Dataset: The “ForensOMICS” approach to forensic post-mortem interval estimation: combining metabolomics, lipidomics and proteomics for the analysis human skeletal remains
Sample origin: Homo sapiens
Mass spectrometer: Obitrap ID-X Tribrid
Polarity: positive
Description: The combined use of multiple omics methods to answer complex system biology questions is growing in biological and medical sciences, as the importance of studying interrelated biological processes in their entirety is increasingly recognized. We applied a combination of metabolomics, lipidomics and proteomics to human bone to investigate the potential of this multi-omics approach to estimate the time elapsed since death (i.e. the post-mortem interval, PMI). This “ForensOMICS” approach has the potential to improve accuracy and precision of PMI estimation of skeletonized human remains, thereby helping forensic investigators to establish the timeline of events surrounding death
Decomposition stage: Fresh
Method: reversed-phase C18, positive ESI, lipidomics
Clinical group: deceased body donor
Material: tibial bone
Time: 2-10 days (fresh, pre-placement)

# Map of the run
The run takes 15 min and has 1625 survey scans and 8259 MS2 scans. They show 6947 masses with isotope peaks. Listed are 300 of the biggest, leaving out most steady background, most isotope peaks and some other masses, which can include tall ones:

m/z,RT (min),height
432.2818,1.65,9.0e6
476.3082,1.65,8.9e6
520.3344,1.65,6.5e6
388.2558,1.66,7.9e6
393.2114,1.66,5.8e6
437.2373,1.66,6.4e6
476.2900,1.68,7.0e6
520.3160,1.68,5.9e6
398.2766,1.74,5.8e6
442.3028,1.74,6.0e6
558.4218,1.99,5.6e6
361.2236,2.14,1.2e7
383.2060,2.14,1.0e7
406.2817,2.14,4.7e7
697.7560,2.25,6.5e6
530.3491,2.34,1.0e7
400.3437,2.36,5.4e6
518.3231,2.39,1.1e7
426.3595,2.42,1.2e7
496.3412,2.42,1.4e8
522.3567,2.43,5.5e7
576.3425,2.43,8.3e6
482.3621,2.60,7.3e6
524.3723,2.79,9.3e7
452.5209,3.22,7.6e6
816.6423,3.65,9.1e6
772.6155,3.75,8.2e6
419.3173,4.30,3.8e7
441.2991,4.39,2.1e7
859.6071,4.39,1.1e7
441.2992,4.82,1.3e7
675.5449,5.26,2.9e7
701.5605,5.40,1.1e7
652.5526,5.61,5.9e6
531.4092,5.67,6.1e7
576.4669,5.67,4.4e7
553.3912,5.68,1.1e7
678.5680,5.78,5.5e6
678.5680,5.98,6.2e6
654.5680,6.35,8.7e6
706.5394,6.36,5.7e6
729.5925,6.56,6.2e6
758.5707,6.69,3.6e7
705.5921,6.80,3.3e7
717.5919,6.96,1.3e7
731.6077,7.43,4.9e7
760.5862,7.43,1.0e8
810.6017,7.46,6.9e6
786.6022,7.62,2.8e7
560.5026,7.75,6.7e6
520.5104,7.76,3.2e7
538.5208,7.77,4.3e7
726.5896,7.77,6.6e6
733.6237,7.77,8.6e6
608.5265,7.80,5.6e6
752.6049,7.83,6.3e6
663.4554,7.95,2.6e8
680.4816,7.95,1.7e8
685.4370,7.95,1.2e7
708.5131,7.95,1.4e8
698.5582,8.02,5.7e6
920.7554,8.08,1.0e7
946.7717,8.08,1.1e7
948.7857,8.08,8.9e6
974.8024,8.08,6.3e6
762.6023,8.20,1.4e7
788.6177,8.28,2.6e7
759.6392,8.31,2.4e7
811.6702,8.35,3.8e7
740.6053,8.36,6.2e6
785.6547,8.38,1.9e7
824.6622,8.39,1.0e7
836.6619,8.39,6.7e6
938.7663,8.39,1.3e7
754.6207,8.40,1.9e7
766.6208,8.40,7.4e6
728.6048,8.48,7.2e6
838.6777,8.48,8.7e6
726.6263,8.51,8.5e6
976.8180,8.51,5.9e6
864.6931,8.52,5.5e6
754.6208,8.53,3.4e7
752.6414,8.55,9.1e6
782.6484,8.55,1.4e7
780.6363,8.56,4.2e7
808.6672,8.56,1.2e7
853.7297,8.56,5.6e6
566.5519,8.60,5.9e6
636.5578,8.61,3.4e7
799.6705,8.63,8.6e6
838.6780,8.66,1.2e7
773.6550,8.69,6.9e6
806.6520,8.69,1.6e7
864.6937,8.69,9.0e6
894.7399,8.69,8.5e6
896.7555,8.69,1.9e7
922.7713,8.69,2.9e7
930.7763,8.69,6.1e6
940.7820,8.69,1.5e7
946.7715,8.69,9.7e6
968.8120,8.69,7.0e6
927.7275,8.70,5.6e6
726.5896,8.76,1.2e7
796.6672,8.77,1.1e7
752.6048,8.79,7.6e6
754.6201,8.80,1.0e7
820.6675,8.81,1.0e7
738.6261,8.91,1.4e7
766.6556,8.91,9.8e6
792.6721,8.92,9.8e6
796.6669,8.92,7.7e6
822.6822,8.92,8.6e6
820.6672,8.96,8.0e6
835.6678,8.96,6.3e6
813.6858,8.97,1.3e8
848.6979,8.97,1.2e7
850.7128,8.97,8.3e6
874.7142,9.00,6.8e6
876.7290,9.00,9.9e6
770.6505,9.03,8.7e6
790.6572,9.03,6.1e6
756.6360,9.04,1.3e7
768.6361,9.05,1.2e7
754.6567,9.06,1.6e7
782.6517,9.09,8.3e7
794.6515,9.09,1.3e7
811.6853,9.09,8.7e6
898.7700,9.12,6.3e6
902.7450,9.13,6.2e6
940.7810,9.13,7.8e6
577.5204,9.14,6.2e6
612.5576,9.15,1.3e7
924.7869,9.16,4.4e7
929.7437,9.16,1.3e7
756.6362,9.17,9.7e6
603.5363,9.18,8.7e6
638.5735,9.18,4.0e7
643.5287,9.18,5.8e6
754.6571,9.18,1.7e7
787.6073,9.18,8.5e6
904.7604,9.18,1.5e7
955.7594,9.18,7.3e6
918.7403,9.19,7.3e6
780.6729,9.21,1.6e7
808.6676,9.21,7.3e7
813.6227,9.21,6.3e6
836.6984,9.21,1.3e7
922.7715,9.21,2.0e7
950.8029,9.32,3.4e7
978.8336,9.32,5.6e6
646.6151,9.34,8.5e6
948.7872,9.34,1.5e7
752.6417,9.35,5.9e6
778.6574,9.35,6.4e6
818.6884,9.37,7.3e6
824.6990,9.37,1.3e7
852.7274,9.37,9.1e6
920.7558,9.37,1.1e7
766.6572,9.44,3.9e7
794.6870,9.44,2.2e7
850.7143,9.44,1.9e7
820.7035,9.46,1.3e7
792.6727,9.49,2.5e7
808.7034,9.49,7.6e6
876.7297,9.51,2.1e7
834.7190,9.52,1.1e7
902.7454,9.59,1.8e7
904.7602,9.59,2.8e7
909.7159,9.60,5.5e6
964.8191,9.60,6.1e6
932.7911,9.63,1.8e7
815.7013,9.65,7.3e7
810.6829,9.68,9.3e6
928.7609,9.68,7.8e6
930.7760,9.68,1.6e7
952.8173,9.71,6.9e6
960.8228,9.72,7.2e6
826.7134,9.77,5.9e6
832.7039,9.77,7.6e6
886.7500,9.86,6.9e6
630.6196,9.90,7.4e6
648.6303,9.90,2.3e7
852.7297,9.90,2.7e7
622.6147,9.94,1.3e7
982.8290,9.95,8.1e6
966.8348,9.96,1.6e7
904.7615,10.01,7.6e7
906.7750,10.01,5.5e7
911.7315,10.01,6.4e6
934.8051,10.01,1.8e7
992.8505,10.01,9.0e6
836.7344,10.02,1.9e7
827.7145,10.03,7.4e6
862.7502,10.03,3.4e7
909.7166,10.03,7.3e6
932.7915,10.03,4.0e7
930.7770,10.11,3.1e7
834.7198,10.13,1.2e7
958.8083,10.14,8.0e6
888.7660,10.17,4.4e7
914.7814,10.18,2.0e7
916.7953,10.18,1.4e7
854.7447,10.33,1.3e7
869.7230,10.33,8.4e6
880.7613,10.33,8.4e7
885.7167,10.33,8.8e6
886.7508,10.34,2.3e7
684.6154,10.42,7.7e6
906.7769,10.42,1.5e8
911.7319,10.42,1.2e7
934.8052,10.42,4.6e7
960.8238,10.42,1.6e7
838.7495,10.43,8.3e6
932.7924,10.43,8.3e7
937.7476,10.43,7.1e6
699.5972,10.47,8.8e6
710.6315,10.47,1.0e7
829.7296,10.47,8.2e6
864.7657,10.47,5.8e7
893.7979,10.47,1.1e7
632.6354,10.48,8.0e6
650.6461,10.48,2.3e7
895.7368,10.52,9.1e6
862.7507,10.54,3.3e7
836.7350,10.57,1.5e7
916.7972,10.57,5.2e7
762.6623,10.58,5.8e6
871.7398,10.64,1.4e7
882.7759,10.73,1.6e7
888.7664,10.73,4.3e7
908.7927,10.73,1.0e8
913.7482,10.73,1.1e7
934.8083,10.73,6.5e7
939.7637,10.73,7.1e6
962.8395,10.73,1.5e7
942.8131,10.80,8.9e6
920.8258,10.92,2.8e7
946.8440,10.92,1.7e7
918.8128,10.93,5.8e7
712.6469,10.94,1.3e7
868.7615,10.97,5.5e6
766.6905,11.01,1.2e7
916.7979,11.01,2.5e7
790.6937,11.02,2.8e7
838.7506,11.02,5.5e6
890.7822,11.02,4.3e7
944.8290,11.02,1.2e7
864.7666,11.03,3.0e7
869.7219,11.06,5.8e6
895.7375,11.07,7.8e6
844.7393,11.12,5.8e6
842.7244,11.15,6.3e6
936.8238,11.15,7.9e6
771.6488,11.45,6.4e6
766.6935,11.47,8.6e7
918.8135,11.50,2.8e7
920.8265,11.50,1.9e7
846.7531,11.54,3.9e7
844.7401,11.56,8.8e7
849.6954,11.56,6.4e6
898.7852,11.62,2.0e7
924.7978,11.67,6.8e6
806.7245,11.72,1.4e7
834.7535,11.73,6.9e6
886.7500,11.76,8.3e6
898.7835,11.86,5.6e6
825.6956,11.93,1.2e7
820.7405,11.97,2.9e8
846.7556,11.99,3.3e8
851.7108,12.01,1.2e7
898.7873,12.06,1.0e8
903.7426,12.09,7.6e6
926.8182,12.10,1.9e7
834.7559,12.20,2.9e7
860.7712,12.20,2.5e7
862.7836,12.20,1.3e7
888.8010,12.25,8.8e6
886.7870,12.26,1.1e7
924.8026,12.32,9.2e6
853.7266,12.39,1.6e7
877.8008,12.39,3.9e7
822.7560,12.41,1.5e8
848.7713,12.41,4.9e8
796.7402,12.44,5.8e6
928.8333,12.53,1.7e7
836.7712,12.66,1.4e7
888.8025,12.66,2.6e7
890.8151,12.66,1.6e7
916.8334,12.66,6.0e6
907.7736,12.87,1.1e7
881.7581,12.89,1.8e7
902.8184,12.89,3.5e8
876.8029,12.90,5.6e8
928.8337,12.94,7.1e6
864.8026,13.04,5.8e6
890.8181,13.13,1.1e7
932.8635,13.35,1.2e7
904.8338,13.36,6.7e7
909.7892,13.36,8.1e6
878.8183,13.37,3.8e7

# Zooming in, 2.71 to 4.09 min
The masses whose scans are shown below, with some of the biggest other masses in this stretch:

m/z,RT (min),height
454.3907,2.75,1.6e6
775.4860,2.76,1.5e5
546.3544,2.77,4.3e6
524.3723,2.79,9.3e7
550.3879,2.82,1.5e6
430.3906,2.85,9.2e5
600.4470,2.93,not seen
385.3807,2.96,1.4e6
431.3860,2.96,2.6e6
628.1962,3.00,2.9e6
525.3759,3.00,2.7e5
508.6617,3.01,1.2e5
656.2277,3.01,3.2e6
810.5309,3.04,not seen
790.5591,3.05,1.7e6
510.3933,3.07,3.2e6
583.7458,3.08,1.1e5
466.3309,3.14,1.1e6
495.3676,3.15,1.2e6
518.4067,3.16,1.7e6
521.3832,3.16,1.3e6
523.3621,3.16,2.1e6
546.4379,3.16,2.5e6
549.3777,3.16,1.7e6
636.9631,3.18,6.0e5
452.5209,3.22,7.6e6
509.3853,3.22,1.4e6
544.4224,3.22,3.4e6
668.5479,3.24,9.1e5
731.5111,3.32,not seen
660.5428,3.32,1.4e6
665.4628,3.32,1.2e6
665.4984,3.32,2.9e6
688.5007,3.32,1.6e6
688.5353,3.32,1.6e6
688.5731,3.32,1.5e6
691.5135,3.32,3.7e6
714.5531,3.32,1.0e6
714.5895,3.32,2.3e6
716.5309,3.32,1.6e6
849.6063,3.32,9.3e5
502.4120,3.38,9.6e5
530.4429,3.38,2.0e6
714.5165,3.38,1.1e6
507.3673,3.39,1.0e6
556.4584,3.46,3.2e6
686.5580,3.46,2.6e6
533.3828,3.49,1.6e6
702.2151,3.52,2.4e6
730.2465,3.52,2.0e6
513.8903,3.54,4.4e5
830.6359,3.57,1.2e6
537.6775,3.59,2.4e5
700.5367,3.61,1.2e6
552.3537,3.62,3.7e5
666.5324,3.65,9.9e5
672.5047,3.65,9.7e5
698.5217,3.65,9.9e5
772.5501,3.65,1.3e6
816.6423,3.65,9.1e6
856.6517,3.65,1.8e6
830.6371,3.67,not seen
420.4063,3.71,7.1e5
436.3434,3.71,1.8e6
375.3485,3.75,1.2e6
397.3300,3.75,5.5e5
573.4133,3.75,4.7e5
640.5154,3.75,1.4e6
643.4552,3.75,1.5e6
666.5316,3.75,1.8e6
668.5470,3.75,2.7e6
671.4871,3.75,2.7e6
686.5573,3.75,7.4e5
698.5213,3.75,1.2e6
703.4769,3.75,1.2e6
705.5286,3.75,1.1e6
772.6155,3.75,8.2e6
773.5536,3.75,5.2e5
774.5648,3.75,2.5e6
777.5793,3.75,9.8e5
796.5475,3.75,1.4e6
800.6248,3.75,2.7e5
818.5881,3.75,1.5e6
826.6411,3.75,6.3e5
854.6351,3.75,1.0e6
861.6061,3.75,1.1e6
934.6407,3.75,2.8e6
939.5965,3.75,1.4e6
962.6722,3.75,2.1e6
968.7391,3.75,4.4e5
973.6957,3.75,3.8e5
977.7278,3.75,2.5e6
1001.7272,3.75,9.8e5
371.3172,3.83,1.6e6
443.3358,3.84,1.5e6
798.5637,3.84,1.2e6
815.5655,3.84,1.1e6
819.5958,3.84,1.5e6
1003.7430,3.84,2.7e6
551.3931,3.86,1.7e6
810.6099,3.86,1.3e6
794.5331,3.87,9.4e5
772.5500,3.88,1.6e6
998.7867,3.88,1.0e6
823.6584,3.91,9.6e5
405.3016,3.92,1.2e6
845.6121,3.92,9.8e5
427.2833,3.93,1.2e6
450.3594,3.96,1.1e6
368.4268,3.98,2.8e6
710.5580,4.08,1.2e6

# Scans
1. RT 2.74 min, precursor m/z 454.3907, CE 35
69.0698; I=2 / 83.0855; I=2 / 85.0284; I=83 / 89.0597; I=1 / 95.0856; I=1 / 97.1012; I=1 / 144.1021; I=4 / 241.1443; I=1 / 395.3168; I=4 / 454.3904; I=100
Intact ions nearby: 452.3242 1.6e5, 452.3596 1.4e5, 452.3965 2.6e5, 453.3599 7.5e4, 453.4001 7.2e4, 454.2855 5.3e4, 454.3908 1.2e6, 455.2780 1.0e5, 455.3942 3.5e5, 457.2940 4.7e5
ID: Lipid: CAR 20:1 (C27H51NO4, [M+H]+).
Peak formulas, by exact mass: 454.3904 C27H52NO4+ (precursor) | 395.3168 C24H43O4+ (C3H9N lost) | 144.1021 C7H14NO2+ | 85.0284 C4H5O2+

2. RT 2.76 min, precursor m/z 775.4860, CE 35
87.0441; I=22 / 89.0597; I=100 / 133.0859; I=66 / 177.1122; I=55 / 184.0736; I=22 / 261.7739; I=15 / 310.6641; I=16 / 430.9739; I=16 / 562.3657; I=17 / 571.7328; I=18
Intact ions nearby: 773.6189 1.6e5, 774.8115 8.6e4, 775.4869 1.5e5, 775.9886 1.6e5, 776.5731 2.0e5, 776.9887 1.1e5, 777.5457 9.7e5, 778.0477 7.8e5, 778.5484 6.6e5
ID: Low-mass fragments fit 89.0597 C4H9O2+, 87.0441 C4H7O2+. Commonly read as 89.0597 (polyethylene glycol unit), though other structures fit. The spectrum may be mixed.

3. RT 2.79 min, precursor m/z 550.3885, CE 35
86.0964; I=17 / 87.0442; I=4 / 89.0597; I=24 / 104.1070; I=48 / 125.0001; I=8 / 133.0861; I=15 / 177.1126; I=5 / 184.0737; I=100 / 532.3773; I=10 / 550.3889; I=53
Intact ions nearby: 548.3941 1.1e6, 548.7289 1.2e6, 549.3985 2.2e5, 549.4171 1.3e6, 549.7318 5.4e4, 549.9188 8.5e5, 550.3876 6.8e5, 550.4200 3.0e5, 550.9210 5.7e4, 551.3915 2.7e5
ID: [M+H]+ of LPC 20:1, C28H56NO7P.
Peak formulas, by exact mass: 550.3889 C28H57NO7P+ (precursor) | 532.3773 C28H55NO6P+ (H2O lost) | 184.0737 C5H15NO4P+ | 125.0001 C2H6O4P+ | 104.1070 C5H14NO+ | 87.0442 C4H7O2+ | 86.0964 C5H12N+

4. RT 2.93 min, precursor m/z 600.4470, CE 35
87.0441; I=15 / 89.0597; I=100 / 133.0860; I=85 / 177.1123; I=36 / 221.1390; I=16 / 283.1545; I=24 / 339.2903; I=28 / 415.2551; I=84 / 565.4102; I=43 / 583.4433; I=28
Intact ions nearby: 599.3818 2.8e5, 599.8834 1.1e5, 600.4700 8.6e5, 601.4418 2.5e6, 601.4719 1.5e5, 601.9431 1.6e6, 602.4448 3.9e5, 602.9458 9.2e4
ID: Tentative composition C33H62NO8+.
Peak formulas, by exact mass: 583.4433 C33H61NO7+• | 565.4102 C33H57O7+ (H2O + NH3 lost) | 415.2551 C21H37NO7+• | 339.2903 C21H39O3+ | 283.1545 C15H23O5+ | 87.0441 C4H7O2+

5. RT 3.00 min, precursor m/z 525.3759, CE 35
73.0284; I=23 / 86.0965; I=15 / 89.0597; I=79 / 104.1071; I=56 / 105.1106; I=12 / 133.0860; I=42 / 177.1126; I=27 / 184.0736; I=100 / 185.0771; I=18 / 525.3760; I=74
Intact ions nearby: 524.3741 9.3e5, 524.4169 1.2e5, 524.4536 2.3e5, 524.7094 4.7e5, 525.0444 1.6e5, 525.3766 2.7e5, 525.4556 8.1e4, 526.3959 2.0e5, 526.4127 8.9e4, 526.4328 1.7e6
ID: Composition C26H55NO7P+; not identified further. Likely class: Glycerophospholipids. The selected precursor is its M+1 isotope peak.

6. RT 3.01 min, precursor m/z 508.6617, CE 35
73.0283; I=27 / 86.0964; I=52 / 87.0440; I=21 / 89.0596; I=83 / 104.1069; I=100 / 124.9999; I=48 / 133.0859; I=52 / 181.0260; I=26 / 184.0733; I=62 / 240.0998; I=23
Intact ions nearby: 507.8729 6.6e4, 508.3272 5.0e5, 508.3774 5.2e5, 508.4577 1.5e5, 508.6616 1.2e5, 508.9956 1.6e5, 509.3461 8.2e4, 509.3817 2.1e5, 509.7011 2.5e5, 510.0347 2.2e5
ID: Low-mass fragments fit 104.1069 C5H14NO+, 89.0596 C4H9O2+, 87.0440 C4H7O2+, 86.0964 C5H12N+, 73.0283 C3H5O2+. Commonly read as 104.1069 (choline), 89.0596 (polyethylene glycol unit), though other structures fit. The spectrum may be mixed.

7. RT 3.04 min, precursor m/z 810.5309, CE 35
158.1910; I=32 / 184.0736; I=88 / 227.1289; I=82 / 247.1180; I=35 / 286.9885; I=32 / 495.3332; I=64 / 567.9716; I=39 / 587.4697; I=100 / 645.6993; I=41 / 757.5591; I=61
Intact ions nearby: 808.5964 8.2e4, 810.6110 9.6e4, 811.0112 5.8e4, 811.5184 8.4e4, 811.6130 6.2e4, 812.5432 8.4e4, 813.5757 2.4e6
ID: Tentative composition C44H77NO10P+. Likely class: Glycerophospholipids. This scan alone may not settle the call.
Peak formulas, by exact mass: 587.4697 C37H63O5+ | 495.3332 C28H47O7+ | 247.1180 C11H19O6+ | 227.1289 C12H19O4+ | 184.0736 C5H15NO4P+ | 158.1910 C10H24N+

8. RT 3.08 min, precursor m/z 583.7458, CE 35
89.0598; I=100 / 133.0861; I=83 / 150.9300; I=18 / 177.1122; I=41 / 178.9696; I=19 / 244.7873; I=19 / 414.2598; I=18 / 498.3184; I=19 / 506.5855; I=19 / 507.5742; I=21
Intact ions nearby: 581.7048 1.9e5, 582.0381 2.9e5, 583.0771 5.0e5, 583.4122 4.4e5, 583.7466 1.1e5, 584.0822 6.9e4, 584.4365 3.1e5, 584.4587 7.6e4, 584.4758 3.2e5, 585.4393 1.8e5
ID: Low-mass fragments fit 89.0598 C4H9O2+. Commonly read as 89.0598 (polyethylene glycol unit), though other structures fit. The spectrum may be mixed.

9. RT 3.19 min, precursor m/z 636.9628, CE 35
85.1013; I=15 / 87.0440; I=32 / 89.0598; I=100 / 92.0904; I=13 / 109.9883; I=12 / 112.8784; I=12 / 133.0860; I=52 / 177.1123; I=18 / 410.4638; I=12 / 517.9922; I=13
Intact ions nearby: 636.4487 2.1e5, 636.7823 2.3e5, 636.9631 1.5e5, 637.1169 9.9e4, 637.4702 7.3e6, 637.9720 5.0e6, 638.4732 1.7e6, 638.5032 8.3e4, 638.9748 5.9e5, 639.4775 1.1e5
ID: Low-mass fragments fit 89.0598 C4H9O2+, 87.0440 C4H7O2+, 85.1013 C6H13+. Commonly read as 89.0598 (polyethylene glycol unit), though other structures fit. The spectrum may be mixed.

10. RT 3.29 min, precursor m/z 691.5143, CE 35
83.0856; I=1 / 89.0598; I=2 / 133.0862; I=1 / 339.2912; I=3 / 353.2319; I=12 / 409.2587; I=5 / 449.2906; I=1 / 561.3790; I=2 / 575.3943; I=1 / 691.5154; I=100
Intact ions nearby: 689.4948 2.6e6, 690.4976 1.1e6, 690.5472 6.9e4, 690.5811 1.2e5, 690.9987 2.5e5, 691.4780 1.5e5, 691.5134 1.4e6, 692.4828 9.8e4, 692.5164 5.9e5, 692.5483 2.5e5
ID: Ion C39H72NaO8+, likely [M+Na]+ of C39H72O8; structure open.
Peak formulas, by exact mass: 691.5154 C39H72NaO8+ (precursor) | 575.3943 C32H56NaO7+ | 409.2587 C23H37O6+ | 353.2319 C20H33O5+ | 83.0856 C6H11+

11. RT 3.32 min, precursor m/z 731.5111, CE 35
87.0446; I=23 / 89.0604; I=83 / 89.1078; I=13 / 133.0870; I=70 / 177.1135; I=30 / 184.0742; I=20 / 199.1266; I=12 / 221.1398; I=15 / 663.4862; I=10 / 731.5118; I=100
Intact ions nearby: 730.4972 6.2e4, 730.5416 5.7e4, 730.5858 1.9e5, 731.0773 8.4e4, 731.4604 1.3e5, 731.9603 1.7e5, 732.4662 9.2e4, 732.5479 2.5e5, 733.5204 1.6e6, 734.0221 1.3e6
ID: Low-mass fragments fit 89.1078 C4H13N2+, 89.0604 C4H9O2+, 87.0446 C4H7O2+. Commonly read as 89.0604 (polyethylene glycol unit), though other structures fit.

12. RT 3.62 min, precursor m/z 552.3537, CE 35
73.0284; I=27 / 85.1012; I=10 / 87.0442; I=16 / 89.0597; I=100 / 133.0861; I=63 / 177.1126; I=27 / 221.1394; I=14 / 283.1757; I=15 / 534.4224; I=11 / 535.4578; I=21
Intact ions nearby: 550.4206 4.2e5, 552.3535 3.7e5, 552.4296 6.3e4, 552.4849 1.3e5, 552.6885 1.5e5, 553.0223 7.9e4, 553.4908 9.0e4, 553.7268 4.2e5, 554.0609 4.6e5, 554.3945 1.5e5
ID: Candidate ion formulas, none certain: C30H50NO8+, score 0.74. If C30H50NO8+: assigned ions: 283.1757 C12H27O7+, 87.0442 C4H7O2+, 85.1012 C6H13+, 73.0284 C3H5O2+.

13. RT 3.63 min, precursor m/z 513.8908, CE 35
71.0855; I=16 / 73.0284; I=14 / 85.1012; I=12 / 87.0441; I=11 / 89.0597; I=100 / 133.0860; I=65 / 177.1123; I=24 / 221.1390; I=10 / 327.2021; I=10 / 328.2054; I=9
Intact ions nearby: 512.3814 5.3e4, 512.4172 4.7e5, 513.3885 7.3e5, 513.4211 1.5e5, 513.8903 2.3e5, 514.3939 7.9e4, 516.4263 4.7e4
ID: Low-mass fragments fit 89.0597 C4H9O2+, 87.0441 C4H7O2+, 85.1012 C6H13+, 73.0284 C3H5O2+, 71.0855 C5H11+. Commonly read as 89.0597 (polyethylene glycol unit), though other structures fit. The spectrum may be mixed.

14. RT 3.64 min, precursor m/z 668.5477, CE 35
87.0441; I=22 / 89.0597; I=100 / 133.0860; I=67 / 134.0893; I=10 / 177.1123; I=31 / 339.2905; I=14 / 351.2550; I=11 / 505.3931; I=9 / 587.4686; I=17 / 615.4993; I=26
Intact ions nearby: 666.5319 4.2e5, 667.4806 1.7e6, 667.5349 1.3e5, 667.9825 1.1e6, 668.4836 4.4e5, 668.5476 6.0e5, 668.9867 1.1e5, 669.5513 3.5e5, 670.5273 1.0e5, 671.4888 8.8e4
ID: Ion C39H74NO7+, likely [M+NH4]+ of C39H70O7; structure open. The spectrum may be mixed.
Peak formulas, by exact mass: 615.4993 C39H67O5+ (2 H2O + NH3 lost) | 587.4686 C37H63O5+ | 351.2550 C24H33NO+• | 339.2905 C21H39O3+ | 87.0441 C4H7O2+

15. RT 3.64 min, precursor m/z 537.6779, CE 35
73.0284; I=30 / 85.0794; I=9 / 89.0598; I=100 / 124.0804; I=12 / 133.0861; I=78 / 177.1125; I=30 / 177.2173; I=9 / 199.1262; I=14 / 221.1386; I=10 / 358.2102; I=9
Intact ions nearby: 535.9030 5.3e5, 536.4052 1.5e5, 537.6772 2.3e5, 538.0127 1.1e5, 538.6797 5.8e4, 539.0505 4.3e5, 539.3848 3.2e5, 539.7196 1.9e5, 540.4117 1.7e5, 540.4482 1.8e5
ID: Low-mass fragments fit 89.0598 C4H9O2+, 73.0284 C3H5O2+. Commonly read as 89.0598 (polyethylene glycol unit), though other structures fit.

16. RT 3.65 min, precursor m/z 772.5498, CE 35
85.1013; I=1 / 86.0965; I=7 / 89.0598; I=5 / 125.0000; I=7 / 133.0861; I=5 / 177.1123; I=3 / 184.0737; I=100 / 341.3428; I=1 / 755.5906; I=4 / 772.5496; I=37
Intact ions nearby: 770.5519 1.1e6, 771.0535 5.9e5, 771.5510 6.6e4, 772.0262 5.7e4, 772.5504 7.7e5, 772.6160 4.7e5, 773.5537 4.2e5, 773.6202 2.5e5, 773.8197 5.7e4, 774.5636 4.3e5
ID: Probably PC 34:3;O, C42H78NO9P, as [M+H]+.
Peak formulas, by exact mass: 772.5496 C42H79NO9P+ (precursor) | 184.0737 C5H15NO4P+ | 125.0000 C2H6O4P+ | 86.0965 C5H12N+

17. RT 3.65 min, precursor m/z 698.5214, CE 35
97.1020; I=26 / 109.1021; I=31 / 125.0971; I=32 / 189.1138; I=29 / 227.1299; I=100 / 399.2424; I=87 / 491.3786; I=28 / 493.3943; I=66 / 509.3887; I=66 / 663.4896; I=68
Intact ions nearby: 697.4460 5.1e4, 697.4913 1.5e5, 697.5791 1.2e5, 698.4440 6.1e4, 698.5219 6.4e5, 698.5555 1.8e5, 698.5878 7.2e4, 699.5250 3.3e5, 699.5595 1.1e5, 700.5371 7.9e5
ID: Tentative composition C39H72NO9+.

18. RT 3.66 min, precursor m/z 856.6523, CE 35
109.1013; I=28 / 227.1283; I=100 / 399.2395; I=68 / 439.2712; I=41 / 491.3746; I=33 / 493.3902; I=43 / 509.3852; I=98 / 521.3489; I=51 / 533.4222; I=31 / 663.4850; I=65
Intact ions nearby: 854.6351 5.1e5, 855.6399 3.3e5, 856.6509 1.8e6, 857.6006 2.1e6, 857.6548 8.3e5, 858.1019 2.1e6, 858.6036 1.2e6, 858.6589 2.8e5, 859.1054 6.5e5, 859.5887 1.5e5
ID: Tentative composition C48H90NO11+.
Peak formulas, by exact mass: 533.4222 C33H57O5+ | 509.3852 C30H53O6+ | 493.3902 C30H53O5+ | 491.3746 C30H51O5+ | 399.2395 C21H35O7+ | 227.1283 C12H19O4+ | 109.1013 C8H13+

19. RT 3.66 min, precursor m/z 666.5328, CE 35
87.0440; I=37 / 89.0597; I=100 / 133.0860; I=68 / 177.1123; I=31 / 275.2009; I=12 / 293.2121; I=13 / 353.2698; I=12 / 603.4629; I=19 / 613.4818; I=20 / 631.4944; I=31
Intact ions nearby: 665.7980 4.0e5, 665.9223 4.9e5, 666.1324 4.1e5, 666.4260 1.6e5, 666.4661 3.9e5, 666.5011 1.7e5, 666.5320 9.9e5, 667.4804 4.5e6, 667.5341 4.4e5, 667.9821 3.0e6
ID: Tentative composition C39H72NO7+. The spectrum may be mixed.
Peak formulas, by exact mass: 631.4944 C39H67O6+ (H2O + NH3 lost) | 613.4818 C39H65O5+ (2 H2O + NH3 lost) | 603.4629 C37H63O6+ | 353.2698 C21H37O4+ | 293.2121 C18H29O3+ | 275.2009 C18H27O2+ | 87.0440 C4H7O2+

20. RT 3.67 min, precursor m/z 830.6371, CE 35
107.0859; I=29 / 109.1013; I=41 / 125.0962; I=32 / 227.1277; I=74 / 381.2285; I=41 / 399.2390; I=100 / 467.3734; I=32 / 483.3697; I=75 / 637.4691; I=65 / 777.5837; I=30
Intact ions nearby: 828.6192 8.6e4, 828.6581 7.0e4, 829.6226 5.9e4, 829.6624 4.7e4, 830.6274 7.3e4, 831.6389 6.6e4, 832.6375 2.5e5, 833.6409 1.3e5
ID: Low-mass fragments fit 125.0962 C8H13O+, 109.1013 C8H13+, 107.0859 C8H11+.

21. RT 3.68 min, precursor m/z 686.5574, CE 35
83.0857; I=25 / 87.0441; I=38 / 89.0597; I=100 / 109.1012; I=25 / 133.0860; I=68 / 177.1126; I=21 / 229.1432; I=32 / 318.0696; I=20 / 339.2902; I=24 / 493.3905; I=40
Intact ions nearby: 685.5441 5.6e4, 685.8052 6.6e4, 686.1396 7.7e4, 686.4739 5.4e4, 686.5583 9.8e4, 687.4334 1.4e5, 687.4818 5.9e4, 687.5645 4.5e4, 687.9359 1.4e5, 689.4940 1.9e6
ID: Tentative composition C39H76NO8+. Another ion of the same compound would help confirm this. The spectrum may be mixed.
Peak formulas, by exact mass: 339.2902 C21H39O3+ | 229.1432 C12H21O4+ | 109.1012 C8H13+ | 87.0441 C4H7O2+ | 83.0857 C6H11+

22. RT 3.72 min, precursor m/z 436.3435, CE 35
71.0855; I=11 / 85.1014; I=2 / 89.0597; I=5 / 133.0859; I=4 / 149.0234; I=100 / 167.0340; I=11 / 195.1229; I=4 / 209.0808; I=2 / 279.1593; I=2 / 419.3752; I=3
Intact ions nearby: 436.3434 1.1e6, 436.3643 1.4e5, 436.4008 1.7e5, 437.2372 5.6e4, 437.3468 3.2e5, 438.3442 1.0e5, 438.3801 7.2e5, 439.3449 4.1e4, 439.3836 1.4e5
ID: Ion C26H46NO4+, likely [M+NH4]+ of C26H42O4; structure open. Likely class: Benzene and substituted derivatives.
Candidates for C26H42O4 [M+NH4]+, with the chance of each: 10% Dinonyl phthalate, CCCCCCCCCOC(=O)c1ccccc1C(=O)OCCCCCCCCC | 3% dinonan-2-yl benzene-1,3-dicarboxylate, CCCCCCCC(C)OC(=O)c1cccc(C(=O)OC(C)CCCCCCC)c1 | 3% Di(2,6-dimethyl-4-heptyl) phthalate, CC(C)CC(CC(C)C)OC(=O)c1ccccc1C(=O)OC(CC(C)C)CC(C)C | 84% something else
Peak formulas, by exact mass: 167.0340 C8H7O4+ | 149.0234 C8H5O3+ | 71.0855 C5H11+

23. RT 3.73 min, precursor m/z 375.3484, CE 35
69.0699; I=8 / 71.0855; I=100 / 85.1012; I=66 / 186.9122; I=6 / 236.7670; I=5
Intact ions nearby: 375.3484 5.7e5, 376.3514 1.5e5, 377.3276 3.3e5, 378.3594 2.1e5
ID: Tentative composition C22H47O4+.
Candidates for C22H46O4 [M+H]+, with the chance of each: 6% 1-(1-hydroxyundecylperoxy)undecan-1-ol, CCCCCCCCCCC(O)OOC(O)CCCCCCCCCC | 3% 4-octadecoxybutane-1,2,3-triol, CCCCCCCCCCCCCCCCCCOCC(O)C(O)CO | 3% 1-o-(2r-hydroxy-nonadecyl)-glycerol, CCCCCCCCCCCCCCCCCC(O)COCC(O)CO | 88% something else
Peak formulas, by exact mass: 85.1012 C6H13+ | 71.0855 C5H11+ | 69.0699 C5H9+

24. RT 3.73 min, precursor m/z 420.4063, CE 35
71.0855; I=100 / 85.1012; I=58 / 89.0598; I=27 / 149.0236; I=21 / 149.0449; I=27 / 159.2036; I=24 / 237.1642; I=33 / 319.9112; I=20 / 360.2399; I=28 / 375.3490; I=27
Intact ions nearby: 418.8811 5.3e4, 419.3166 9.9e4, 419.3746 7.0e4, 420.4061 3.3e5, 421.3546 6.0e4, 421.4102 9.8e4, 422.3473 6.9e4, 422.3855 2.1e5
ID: Precursor loses C2H7N to 375.3490. Low-mass fragments fit 89.0598 C4H9O2+, 85.1012 C6H13+, 71.0855 C5H11+. Commonly read as 89.0598 (polyethylene glycol unit), though other structures fit.

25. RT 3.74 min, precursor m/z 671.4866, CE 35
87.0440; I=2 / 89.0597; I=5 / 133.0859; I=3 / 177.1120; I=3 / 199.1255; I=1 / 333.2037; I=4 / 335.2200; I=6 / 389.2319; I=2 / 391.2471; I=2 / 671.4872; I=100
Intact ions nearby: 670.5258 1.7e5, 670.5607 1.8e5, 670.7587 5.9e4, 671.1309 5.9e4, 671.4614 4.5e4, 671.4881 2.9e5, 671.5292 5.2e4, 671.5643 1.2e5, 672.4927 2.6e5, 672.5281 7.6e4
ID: Tentative composition C39H68NaO7+.
Peak formulas, by exact mass: 671.4872 C39H68NaO7+ (precursor) | 389.2319 C23H33O5+ | 335.2200 C18H32NaO4+ | 333.2037 C18H30NaO4+ | 87.0440 C4H7O2+

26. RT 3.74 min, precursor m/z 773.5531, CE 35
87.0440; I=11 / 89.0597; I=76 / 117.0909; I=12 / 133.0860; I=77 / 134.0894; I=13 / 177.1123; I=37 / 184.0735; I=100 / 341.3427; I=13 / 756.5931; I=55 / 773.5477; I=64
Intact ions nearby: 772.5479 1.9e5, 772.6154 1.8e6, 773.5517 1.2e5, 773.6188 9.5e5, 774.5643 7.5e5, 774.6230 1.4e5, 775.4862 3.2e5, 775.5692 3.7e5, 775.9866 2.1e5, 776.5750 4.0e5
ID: A weak lead: PC 34:3;O, C42H78NO9P, [M+H]+. The selected precursor is its M+1 isotope peak. The spectrum may be mixed.

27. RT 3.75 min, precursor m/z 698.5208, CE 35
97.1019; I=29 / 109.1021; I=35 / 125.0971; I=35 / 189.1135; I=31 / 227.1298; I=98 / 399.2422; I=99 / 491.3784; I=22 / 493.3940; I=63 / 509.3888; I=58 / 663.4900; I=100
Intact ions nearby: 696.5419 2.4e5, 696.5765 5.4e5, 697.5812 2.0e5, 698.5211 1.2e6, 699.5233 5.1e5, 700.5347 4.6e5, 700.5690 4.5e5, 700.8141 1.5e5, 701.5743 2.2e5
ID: Tentative composition C39H72NO9+.

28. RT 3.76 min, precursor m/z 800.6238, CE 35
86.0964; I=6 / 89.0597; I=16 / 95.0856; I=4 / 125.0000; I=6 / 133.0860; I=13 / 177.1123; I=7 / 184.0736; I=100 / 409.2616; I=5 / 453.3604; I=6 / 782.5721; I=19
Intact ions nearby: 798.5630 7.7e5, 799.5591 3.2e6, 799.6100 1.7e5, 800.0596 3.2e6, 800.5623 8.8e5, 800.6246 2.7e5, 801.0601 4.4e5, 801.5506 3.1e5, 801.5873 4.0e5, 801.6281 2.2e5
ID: Low-mass fragments fit 89.0597 C4H9O2+, 86.0964 C5H12N+. Commonly read as 89.0597 (polyethylene glycol unit), though other structures fit. The spectrum may be mixed.

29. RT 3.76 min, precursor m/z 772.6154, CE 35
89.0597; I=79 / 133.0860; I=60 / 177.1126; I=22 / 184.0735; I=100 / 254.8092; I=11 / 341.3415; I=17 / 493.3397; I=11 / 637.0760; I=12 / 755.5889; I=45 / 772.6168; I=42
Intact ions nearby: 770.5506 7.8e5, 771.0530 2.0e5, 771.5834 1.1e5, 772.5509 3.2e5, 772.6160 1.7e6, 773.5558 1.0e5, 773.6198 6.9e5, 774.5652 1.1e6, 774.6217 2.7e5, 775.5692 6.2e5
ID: Precursor loses NH3 to 755.5889. Low-mass fragments fit 89.0597 C4H9O2+. Commonly read as 89.0597 (polyethylene glycol unit), though other structures fit.

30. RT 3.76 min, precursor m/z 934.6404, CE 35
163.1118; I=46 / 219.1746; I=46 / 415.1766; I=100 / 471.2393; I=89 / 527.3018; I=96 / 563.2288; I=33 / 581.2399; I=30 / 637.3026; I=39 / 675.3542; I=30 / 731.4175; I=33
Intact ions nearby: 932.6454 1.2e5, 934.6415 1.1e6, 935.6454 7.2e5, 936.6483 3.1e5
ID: Tentatively CC(C)(C)c1cc(CCC(=O)OCC(CO)(COC(=O)CCc2cc(C(C)(C)C)c(O)c(C(C)(C)C)c2)COC(=O)CCc2cc(C(C)(C)C)c(O)c(C(C)(C)C)c2)cc(C(C)(C)C)c1O (C56H84O10, [M+NH4]+).
Candidates for C56H84O10 [M+NH4]+, with the chance of each: 53% CC(C)(C)c1cc(CCC(=O)OCC(CO)(COC(=O)CCc2cc(C(C)(C)C)c(O)c(C(C)(C)C)c2)COC(=O)CCc2cc(C(C)(C)C)c(O)c(C(C)(C)C)c2)cc(C(C)(C)C)c1O | 47% something else
Peak formulas, by exact mass: 637.3026 C36H45O10+ | 581.2399 C32H37O10+ | 527.3018 C31H43O7+ | 471.2393 C27H35O7+ | 415.1766 C23H27O7+ | 219.1746 C15H23O+ | 163.1118 C11H15O+

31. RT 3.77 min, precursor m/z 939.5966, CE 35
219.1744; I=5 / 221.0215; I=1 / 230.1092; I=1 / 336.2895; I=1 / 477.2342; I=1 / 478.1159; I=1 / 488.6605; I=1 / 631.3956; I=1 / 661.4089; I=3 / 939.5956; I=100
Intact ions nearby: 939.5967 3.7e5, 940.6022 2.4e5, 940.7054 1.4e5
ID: Appears at about the same time as scan 30, and the two masses fit one molecule, C56H84O10, as [M+NH4]+ there and [M+Na]+ here. The ion is then C56H84NaO10+.
Candidates for C56H84O10 [M+Na]+, with the chance of each: 39% CC(C)(C)c1cc(CCC(=O)OCC(CO)(COC(=O)CCc2cc(C(C)(C)C)c(O)c(C(C)(C)C)c2)COC(=O)CCc2cc(C(C)(C)C)c(O)c(C(C)(C)C)c2)cc(C(C)(C)C)c1O | 61% something else
Peak formulas, by exact mass: 939.5956 C56H84NaO10+ (precursor) | 631.3956 C38H56NaO6+ | 230.1092 C18H14+• | 219.1744 C15H23O+

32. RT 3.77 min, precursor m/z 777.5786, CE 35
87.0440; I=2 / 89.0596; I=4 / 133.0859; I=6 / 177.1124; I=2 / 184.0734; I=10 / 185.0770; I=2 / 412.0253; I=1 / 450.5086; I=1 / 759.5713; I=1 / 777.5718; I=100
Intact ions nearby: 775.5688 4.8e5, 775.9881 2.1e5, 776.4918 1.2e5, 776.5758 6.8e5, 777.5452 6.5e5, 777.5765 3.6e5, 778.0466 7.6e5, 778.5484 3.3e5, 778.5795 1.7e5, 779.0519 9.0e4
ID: Low-mass fragments fit 89.0596 C4H9O2+, 87.0440 C4H7O2+. Commonly read as 89.0596 (polyethylene glycol unit), though other structures fit. The spectrum may be mixed.

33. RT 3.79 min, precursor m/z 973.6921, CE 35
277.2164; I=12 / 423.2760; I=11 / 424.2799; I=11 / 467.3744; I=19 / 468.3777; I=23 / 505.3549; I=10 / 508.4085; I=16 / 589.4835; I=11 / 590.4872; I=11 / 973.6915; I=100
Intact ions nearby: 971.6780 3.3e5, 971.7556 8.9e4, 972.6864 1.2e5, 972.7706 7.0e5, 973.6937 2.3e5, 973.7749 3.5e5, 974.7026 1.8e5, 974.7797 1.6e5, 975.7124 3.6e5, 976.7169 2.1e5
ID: No annotation. The spectrum may be mixed.

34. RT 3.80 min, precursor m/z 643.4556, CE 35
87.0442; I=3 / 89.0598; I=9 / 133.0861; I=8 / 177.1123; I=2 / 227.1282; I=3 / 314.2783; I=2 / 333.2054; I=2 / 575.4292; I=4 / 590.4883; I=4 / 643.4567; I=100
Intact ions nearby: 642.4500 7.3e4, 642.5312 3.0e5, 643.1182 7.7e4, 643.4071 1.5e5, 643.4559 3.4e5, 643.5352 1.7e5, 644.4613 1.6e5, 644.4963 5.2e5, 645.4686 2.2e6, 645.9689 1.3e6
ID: Tentative composition C37H64NaO7+. The spectrum may be mixed.
Candidates for C37H64O7 [M+Na]+, with the chance of each: 8% CCCCCCCCCCC(OC(C)=O)C1CCC(C2CCC(C(O)CCCCCCCCCCC3=CC(C)OC3=O)O2)O1 | 5% guanacone, CCCCCCCCCCC(O)C1CCC(C2CCC(C(O)CCCCC(=O)CCCCCCCC3=CC(C)OC3=O)O2)O1 | 4% CCCCCCCCCCC(O)C1CCC(C2CCC(C(O)CCCCCCCCCCC(=O)CC3=CC(C)OC3=O)O2)O1 | 3% Mosinone A, CCCCCCCCCCC=CCCC(O)C1CCC(C(O)CCCCCC(=O)CCCCC2CC(CC(C)=O)C(=O)O2)O1 | 80% something else
Peak formulas, by exact mass: 643.4567 C37H64NaO7+ (precursor) | 333.2054 C20H29O4+ | 227.1282 C12H19O4+ | 87.0442 C4H7O2+

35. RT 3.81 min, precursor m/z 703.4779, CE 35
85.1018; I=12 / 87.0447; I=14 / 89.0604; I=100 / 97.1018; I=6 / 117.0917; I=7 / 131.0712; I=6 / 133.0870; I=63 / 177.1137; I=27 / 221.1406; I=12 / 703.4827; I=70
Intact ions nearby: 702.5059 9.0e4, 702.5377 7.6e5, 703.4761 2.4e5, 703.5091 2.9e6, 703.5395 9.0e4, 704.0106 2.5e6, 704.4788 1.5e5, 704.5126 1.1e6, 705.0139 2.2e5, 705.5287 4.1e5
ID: Low-mass fragments fit 117.0917 C6H13O2+, 97.1018 C7H13+, 89.0604 C4H9O2+, 87.0447 C4H7O2+, 85.1018 C6H13+. Commonly read as 89.0604 (polyethylene glycol unit), though other structures fit. The spectrum may be mixed.

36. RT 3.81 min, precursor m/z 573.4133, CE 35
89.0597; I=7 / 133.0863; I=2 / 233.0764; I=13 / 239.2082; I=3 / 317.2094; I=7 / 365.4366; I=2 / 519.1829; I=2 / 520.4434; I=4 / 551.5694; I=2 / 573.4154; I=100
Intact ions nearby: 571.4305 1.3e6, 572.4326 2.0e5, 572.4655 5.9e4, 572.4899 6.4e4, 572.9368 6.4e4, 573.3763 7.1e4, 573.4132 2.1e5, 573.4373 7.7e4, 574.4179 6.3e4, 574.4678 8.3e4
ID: Low-mass fragments fit 89.0597 C4H9O2+. Commonly read as 89.0597 (polyethylene glycol unit), though other structures fit. The spectrum may be mixed.

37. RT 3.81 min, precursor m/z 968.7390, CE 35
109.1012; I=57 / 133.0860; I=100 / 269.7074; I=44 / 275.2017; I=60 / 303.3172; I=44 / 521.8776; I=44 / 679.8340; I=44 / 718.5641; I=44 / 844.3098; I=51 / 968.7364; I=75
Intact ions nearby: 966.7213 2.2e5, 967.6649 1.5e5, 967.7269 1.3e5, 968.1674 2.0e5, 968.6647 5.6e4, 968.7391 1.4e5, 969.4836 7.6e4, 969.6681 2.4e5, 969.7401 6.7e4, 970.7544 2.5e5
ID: Low-mass fragments fit 109.1012 C8H13+. The spectrum may be mixed.

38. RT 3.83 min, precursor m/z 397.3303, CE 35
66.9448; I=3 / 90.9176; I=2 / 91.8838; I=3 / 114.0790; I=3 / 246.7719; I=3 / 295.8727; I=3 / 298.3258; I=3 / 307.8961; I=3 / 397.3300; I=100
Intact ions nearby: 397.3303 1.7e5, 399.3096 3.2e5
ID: Tentative composition C22H46NaO4+. Another ion of the same compound would help confirm this.

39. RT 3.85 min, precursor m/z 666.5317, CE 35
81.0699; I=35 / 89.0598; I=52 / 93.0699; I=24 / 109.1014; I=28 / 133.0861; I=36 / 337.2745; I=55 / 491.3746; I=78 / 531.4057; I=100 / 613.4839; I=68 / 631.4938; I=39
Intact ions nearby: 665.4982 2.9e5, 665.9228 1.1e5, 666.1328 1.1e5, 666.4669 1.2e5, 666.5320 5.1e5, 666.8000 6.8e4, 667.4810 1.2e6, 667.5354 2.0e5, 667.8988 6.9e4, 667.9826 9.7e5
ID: Tentative composition C39H72NO7+. The spectrum may be mixed.
Peak formulas, by exact mass: 631.4938 C39H67O6+ (H2O + NH3 lost) | 613.4839 C39H65O5+ (2 H2O + NH3 lost) | 491.3746 C30H51O5+ | 337.2745 C21H37O3+ | 109.1014 C8H13+ | 93.0699 C7H9+ | 81.0699 C6H9+

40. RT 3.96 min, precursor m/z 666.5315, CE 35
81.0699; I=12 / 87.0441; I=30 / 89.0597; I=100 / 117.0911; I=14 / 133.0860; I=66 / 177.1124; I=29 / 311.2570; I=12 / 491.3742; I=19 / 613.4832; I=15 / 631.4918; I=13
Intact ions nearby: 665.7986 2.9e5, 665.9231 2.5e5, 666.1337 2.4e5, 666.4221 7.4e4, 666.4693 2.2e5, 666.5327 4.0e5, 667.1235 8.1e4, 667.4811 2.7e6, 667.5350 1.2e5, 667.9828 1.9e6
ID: Tentative composition C39H72NO7+. This scan alone may not settle the call. The spectrum may be mixed.
Candidates for C39H68O7 [M+NH4]+, with the chance of each: 20% Uvaricin, CCCCCCCCCCC(OC(C)=O)C1CCC(C2CCC(C(O)CCCCCCCCCCCCC3=CC(C)OC3=O)O2)O1 | 80% something else
Peak formulas, by exact mass: 631.4918 C39H67O6+ (H2O + NH3 lost) | 613.4832 C39H65O5+ (2 H2O + NH3 lost) | 491.3742 C30H51O5+ | 311.2570 C19H35O3+ | 117.0911 C6H13O2+ | 87.0441 C4H7O2+ | 81.0699 C6H9+

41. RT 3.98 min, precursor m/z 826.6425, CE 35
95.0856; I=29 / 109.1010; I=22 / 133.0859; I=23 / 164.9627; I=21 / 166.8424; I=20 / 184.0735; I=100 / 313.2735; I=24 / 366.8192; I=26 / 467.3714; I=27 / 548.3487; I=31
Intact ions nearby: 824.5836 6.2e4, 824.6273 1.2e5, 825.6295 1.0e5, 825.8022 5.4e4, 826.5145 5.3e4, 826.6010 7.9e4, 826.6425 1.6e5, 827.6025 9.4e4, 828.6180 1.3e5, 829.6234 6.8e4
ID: Low-mass fragments fit 109.1010 C8H13+, 95.0856 C7H11+.

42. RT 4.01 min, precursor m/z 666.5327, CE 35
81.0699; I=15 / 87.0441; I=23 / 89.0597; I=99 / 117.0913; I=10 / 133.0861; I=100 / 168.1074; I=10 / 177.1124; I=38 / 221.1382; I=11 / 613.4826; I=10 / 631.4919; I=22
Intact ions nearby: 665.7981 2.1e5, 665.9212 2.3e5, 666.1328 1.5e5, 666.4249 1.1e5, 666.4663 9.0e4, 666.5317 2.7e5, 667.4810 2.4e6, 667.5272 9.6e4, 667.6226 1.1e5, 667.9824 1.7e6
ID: Tentative composition C39H72NO7+. This scan alone may not settle the call. The spectrum may be mixed.
Candidates for C39H68O7 [M+NH4]+, with the chance of each: 20% Uvaricin, CCCCCCCCCCC(OC(C)=O)C1CCC(C2CCC(C(O)CCCCCCCCCCCCC3=CC(C)OC3=O)O2)O1 | 80% something else
Peak formulas, by exact mass: 631.4919 C39H67O6+ (H2O + NH3 lost) | 613.4826 C39H65O5+ (2 H2O + NH3 lost) | 117.0913 C6H13O2+ | 87.0441 C4H7O2+ | 81.0699 C6H9+

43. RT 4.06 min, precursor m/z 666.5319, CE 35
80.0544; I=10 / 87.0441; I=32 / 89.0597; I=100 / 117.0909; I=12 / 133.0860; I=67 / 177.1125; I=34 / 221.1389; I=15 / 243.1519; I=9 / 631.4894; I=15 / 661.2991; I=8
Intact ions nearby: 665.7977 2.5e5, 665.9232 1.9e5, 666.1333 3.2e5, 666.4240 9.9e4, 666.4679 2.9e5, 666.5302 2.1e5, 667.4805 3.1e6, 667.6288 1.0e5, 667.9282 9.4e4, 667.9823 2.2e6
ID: Tentative composition C39H72NO7+. This scan alone may not settle the call. The spectrum may be mixed.
Candidates for C39H68O7 [M+NH4]+, with the chance of each: 20% Uvaricin, CCCCCCCCCCC(OC(C)=O)C1CCC(C2CCC(C(O)CCCCCCCCCCCCC3=CC(C)OC3=O)O2)O1 | 80% something else
Peak formulas, by exact mass: 117.0909 C6H13O2+ | 87.0441 C4H7O2+

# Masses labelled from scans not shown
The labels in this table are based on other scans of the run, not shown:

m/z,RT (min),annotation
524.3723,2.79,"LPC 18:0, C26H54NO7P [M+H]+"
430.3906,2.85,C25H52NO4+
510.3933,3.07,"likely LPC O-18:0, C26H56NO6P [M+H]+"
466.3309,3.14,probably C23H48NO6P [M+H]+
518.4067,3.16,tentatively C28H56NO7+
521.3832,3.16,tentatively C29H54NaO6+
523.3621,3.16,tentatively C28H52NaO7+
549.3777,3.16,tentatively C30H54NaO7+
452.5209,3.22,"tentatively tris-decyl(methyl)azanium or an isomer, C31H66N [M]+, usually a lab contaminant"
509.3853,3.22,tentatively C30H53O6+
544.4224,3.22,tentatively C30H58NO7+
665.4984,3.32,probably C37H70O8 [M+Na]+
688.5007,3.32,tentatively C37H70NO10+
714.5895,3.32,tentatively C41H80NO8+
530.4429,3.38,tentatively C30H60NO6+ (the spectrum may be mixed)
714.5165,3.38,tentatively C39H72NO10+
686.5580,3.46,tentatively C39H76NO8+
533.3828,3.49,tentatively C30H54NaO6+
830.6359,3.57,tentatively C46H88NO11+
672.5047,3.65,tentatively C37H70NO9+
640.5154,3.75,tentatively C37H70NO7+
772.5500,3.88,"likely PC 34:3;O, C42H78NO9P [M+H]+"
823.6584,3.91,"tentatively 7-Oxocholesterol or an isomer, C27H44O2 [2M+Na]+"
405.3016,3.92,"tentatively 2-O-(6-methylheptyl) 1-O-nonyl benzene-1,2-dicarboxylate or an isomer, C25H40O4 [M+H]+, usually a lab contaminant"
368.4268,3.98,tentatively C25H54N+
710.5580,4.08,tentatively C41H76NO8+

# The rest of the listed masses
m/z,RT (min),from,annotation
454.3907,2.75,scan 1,"CAR 20:1, C27H51NO4 [M+H]+"
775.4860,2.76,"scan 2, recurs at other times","unknown (perhaps background, or a peak's tail)"
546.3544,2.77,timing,probably [M+Na]+ of the molecule that gives 524.3723 (LPC 18:0)
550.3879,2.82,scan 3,"LPC 20:1, C28H56NO7P [M+H]+"
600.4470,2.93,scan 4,"tentatively C33H62NO8+ (not in the survey scan, so doubtful)"
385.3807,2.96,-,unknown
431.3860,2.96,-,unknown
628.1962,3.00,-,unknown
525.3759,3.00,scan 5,perhaps an isotope peak of C26H55NO7P+
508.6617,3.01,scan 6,unknown
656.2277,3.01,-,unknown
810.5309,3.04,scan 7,"tentatively C44H77NO10P+ (not in the survey scan, so doubtful)"
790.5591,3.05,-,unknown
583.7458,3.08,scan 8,unknown
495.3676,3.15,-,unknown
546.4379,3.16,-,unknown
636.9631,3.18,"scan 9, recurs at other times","unknown (perhaps background, or a peak's tail)"
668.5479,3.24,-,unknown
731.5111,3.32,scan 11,unknown
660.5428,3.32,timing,probably [M+NH4]+ of the molecule that gives 665.4984 (C37H70O8)
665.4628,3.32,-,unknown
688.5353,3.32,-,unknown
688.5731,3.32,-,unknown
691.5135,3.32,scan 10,probably C39H72O8 [M+Na]+
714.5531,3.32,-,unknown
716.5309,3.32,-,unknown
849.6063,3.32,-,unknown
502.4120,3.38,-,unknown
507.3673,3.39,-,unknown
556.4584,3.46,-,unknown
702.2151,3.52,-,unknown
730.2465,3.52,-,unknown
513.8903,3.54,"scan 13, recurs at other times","unknown (perhaps background, or a peak's tail)"
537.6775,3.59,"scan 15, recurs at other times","unknown (perhaps background, or a peak's tail)"
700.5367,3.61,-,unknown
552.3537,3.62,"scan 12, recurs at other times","unknown (perhaps background, or a peak's tail)"
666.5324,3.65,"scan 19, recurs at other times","tentatively C39H72NO7+ (the spectrum may be mixed) (perhaps background, or a peak's tail)"
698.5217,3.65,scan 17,tentatively C39H72NO9+
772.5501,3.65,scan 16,"likely PC 34:3;O, C42H78NO9P [M+H]+"
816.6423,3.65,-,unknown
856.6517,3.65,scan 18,tentatively C48H90NO11+
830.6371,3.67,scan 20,unknown
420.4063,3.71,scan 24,unknown
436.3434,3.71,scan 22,probably C26H42O4 [M+NH4]+
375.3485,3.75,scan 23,tentatively C22H47O4+
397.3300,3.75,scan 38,tentatively C22H46NaO4+
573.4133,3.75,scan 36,unknown
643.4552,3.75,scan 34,tentatively C37H64NaO7+ (the spectrum may be mixed)
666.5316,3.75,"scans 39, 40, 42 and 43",tentatively C39H72NO7+ (the spectrum may be mixed)
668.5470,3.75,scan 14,probably C39H70O7 [M+NH4]+ (the spectrum may be mixed)
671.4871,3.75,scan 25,tentatively C39H68NaO7+
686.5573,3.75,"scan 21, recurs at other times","tentatively C39H76NO8+ (the spectrum may be mixed) (perhaps background, or a peak's tail)"
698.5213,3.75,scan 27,tentatively C39H72NO9+
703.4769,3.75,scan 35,unknown
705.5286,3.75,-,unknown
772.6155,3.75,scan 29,unknown
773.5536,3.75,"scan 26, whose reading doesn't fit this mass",unknown
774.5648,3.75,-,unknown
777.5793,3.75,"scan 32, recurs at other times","unknown (perhaps background, or a peak's tail)"
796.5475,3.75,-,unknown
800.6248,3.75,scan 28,unknown
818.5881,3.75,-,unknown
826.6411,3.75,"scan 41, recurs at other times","unknown (perhaps background, or a peak's tail)"
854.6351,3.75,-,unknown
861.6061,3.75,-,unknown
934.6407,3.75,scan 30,"tentatively CC(C)(C)c1cc(CCC(=O)OCC(CO)(COC(=O)CCc2cc(C(C)(C)C)c(O)c(C(C)(C)C)c2)COC(=O)CCc2cc(C(C)(C)C)c(O)c(C(C)(C)C)c2)cc(C(C)(C)C)c1O, C56H84O10 [M+NH4]+, usually a lab contaminant"
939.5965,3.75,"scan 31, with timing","probably [M+Na]+ of the molecule that gives 934.6407 (C56H84O10), usually a lab contaminant"
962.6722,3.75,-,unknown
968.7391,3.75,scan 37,unknown
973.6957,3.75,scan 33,unknown
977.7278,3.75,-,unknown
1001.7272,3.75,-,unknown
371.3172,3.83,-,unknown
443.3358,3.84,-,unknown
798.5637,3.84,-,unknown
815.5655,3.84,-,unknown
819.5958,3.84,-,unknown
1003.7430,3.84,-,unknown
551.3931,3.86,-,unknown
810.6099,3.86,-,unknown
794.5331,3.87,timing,probably [M+Na]+ of the molecule that gives 772.5500 (likely PC 34:3;O)
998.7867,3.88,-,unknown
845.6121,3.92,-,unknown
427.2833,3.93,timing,"probably [M+Na]+ of the molecule that gives 405.3016 (C25H40O4), usually a lab contaminant"
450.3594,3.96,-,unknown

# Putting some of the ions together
- At 2.79 min, 2 masses probably come from one molecule, LPC 18:0 (C26H54NO7P): 524.3723 [M+H]+ and 546.3544 [M+Na]+.
- At 3.32 min, 2 masses probably come from one molecule, C37H70O8: 665.4984 [M+Na]+ and 660.5428 [M+NH4]+.
- At 3.75 min, 2 masses probably come from one molecule, tentatively CC(C)(C)c1cc(CCC(=O)OCC(CO)(COC(=O)CCc2cc(C(C)(C)C)c(O)c(C(C)(C)C)c2)COC(=O)CCc2cc(C(C)(C)C)c(O)c(C(C)(C)C)c2)cc(C(C)(C)C)c1O (C56H84O10), usually a lab contaminant: 934.6407 [M+NH4]+ and 939.5965 [M+Na]+.
- At 3.88 min, 2 masses probably come from one molecule, likely PC 34:3;O (C42H78NO9P): 772.5500 [M+H]+ and 794.5331 [M+Na]+.
- At 3.92 min, 2 masses probably come from one molecule, tentatively 2-O-(6-methylheptyl) 1-O-nonyl benzene-1,2-dicarboxylate or an isomer (C25H40O4), usually a lab contaminant: 405.3016 [M+H]+ and 427.2833 [M+Na]+.